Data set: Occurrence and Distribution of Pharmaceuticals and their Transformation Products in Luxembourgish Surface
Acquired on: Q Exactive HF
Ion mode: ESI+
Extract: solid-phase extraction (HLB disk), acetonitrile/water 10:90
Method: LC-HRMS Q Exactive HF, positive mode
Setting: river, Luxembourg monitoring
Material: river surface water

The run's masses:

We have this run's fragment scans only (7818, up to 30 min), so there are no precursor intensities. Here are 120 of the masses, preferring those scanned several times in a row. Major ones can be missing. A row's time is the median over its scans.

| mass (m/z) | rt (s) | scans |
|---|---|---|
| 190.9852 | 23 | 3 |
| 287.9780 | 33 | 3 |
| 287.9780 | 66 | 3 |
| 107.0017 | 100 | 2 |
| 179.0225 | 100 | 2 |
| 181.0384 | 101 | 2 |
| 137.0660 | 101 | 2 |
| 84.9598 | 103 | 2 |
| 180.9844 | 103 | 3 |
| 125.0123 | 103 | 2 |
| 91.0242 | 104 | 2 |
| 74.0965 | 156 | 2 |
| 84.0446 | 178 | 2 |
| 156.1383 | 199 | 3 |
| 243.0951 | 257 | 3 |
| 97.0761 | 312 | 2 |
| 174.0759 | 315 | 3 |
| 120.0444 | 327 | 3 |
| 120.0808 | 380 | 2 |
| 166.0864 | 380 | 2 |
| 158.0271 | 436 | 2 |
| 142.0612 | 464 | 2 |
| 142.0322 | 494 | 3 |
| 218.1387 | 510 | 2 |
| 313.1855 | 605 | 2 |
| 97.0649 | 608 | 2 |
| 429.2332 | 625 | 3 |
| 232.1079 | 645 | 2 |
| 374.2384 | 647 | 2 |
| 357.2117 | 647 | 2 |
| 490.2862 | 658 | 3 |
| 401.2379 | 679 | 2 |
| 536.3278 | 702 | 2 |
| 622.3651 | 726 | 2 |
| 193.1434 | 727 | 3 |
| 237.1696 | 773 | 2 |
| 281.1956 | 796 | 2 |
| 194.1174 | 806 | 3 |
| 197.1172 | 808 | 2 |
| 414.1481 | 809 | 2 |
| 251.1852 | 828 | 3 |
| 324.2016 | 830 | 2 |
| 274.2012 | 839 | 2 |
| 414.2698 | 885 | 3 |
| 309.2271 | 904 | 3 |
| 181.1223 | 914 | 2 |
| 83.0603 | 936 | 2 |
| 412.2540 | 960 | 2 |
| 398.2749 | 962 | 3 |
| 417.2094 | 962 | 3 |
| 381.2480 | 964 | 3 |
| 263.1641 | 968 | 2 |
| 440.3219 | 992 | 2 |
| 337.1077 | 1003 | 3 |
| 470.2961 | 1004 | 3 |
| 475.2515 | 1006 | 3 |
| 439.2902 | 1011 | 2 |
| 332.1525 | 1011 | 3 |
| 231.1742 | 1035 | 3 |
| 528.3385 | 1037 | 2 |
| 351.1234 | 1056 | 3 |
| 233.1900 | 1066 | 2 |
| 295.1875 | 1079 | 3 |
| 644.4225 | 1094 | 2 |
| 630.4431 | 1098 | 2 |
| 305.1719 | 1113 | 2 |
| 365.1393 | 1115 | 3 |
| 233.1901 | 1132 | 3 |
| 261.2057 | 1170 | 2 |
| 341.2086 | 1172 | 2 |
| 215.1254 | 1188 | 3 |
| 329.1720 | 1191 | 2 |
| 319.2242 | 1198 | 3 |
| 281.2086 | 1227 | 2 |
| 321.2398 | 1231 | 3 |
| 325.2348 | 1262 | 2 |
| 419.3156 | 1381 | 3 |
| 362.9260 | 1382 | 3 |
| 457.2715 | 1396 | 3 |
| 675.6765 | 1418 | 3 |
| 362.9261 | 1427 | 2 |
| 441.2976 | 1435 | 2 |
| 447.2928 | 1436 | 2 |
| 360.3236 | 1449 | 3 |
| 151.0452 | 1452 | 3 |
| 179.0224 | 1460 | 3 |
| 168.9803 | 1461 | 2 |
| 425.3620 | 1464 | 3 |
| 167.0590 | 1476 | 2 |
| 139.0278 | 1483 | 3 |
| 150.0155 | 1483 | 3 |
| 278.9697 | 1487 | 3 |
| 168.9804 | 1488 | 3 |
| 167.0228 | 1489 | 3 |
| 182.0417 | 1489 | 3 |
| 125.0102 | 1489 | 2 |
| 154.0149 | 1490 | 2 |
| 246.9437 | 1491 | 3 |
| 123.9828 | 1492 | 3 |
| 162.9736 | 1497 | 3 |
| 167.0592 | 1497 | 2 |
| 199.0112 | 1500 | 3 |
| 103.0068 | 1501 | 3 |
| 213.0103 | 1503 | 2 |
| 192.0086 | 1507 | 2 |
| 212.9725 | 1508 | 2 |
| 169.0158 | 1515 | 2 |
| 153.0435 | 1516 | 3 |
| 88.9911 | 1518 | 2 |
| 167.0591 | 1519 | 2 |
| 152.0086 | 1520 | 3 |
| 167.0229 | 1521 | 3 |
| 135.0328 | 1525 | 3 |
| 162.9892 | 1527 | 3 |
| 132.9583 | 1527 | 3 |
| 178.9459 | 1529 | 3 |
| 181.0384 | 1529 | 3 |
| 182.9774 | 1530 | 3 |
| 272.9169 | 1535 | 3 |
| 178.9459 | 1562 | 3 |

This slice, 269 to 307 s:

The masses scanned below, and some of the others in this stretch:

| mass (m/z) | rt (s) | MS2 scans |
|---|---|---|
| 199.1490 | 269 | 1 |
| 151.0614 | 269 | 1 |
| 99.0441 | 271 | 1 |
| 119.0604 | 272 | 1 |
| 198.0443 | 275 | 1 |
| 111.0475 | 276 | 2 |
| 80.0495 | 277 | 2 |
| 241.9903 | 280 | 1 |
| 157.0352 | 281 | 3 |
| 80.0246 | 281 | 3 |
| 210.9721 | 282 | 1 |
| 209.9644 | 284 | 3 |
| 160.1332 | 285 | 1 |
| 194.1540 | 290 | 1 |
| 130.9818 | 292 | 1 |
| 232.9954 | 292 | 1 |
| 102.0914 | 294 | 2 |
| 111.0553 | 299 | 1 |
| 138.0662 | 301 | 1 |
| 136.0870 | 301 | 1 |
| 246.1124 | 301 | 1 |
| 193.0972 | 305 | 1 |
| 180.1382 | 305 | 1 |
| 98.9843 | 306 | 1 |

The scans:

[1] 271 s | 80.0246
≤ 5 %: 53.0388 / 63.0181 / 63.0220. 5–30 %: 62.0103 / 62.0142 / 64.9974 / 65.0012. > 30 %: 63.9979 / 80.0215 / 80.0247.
Composition C2H7OS+; not identified further. The selected precursor is its M+1 isotope peak.

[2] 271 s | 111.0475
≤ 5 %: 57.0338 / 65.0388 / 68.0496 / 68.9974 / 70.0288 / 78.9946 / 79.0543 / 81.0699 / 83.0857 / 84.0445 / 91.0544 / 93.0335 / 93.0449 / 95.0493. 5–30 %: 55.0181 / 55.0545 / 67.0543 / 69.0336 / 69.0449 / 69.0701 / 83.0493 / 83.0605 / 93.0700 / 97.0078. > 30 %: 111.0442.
No confident formula. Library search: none.

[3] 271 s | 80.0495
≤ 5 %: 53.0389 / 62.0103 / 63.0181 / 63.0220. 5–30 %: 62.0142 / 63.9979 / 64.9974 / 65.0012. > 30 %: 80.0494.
Tentative composition C5H6N+.

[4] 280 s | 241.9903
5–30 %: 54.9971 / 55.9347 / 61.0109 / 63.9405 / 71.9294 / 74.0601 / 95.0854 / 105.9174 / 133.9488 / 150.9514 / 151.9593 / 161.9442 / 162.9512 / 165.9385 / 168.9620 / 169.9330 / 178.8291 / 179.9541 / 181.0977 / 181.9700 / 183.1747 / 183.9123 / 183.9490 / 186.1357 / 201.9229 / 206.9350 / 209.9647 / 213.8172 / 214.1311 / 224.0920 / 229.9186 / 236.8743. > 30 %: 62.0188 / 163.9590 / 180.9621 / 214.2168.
Likely inorganic or metal-containing ion.

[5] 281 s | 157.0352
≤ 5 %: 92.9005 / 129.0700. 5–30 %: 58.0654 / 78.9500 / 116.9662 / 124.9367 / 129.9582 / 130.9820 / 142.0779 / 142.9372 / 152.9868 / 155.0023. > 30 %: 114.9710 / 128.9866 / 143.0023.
Tentative composition C4H13O2S2+. This ion alone may not settle the call.

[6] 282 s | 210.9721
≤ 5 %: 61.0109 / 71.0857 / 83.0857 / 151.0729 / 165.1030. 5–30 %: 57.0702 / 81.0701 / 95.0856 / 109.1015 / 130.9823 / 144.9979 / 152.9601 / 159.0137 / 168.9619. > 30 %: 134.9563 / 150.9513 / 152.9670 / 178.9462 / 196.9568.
Likely inorganic or metal-containing ion.

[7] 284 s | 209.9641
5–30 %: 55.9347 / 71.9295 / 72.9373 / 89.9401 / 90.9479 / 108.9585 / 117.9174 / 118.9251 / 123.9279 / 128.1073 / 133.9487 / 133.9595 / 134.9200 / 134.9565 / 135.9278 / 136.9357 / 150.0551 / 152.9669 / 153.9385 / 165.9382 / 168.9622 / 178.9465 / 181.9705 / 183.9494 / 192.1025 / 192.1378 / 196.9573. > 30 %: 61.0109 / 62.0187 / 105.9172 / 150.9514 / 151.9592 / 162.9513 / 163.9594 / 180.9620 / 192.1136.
Likely inorganic or metal-containing ion.

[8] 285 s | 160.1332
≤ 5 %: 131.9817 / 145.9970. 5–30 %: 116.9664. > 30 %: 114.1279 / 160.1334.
Composition C8H18NO2+; not identified further. Likely class: Carboxylic acids and derivatives.
Peak assignments:
114.1279 C7H16N+
160.1334 C8H18NO2+ precursor

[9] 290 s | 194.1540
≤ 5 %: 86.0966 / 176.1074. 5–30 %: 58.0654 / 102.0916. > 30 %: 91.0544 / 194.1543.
Composition C12H20NO+; not identified further. Likely class: Benzene and substituted derivatives.
Peak assignments:
58.0654 C3H8N+
86.0966 C5H12N+
91.0544 C7H7+
102.0916 C5H12NO+
194.1543 C12H20NO+ precursor
Chance of each structure for C12H20NO [M]+:
benzyl-(2-hydroxypropyl)-dimethylazanium, CC(O)C[N+](C)(C)Cc1ccccc1 (0.43)
benzyl-(3-hydroxypropyl)-dimethylazanium, C[N+](C)(CCCO)Cc1ccccc1 (0.05)
other (0.52)

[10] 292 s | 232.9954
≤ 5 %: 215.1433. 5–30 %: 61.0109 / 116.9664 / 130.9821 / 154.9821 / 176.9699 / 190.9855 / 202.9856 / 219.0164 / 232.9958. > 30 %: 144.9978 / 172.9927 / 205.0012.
Mass differences fit CO to 205.0012, C2H2O to 190.9855. No confident formula. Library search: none.

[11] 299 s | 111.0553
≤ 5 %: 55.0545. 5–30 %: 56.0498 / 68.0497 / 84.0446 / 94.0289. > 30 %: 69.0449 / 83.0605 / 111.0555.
Composition C5H7N2O+; not identified further.
Peak assignments:
55.0545 C4H7+
56.0498 C3H6N+
68.0497 C4H6N+
69.0449 C3H5N2+
83.0605 C4H7N2+
84.0446 C4H6NO+
94.0289 C5H4NO+
111.0555 C5H7N2O+ precursor

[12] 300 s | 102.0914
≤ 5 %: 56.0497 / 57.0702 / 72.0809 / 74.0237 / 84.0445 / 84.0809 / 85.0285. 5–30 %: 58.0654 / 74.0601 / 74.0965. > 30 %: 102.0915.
Composition C5H12NO+; not identified further.
Peak assignments:
56.0497 C3H6N+
57.0702 C4H9+
58.0654 C3H8N+
72.0809 C4H10N+
74.0601 C3H8NO+
74.0965 C4H12N+
84.0809 C5H10N+
102.0915 C5H12NO+ precursor

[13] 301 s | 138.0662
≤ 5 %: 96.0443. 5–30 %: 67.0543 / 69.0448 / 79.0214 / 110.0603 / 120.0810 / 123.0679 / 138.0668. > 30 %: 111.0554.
Composition C6H8N3O+; not identified further.
Peak assignments:
67.0543 C5H7+
69.0448 C3H5N2+
96.0443 C5H6NO+
111.0554 C5H7N2O+
138.0668 C6H8N3O+ precursor

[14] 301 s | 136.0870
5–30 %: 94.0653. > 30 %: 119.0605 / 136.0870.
Composition C7H10N3+; not identified further.
Peak assignments:
94.0653 C6H8N+
119.0605 C7H7N2+
136.0870 C7H10N3+ precursor

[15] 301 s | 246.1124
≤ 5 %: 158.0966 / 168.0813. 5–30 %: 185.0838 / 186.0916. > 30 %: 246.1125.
Composition C14H16NO3+; not identified further.
Peak assignments:
158.0966 C11H12N+
168.0813 C12H10N+
185.0838 C12H11NO+•
186.0916 C12H12NO+
246.1125 C14H16NO3+ precursor

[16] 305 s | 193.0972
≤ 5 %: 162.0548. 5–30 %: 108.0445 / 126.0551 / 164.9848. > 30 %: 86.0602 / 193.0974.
Composition C10H13N2O2+; not identified further.
Peak assignments:
86.0602 C4H8NO+
108.0445 C6H6NO+
126.0551 C6H8NO2+
162.0548 C9H8NO2+
193.0974 C10H13N2O2+ precursor

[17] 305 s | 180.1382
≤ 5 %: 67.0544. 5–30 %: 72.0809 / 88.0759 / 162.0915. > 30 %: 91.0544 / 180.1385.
Composition C11H18NO+; not identified further. Likely class: Benzene and substituted derivatives.
Peak assignments:
67.0544 C5H7+
72.0809 C4H10N+
88.0759 C4H10NO+
91.0544 C7H7+
180.1385 C11H18NO+ precursor

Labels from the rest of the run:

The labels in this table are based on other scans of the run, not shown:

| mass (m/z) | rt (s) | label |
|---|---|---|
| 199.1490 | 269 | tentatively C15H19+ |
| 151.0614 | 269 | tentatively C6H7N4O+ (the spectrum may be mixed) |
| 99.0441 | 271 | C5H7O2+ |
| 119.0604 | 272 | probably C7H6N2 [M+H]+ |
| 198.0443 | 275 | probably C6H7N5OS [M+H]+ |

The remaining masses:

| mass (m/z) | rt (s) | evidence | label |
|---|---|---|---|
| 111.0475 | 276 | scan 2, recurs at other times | unassigned (perhaps background, or a peak's tail) |
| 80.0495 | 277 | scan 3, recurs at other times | tentatively C5H6N+ (perhaps background, or a peak's tail) |
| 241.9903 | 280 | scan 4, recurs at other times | probably an inorganic or metal-containing ion (perhaps background, or a peak's tail) |
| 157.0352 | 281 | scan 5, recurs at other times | tentatively C4H13O2S2+ (perhaps background, or a peak's tail) |
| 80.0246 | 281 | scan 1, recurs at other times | perhaps an isotope peak of C2H7OS+ (perhaps background, or a peak's tail) |
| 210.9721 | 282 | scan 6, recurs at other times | probably an inorganic or metal-containing ion (perhaps background, or a peak's tail) |
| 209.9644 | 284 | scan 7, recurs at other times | probably an inorganic or metal-containing ion (perhaps background, or a peak's tail) |
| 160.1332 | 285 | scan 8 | C8H18NO2+ |
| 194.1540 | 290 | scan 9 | C12H20NO+ |
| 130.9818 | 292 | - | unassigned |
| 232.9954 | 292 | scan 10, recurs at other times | unassigned (perhaps background, or a peak's tail) |
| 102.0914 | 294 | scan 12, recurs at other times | C5H12NO+ (perhaps background, or a peak's tail) |
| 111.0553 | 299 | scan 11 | C5H7N2O+ |
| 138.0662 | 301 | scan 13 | C6H8N3O+ |
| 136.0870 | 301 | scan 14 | C7H10N3+ |
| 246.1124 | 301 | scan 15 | C14H16NO3+ |
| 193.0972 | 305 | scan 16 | C10H13N2O2+ |
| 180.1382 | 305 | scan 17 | C11H18NO+ |
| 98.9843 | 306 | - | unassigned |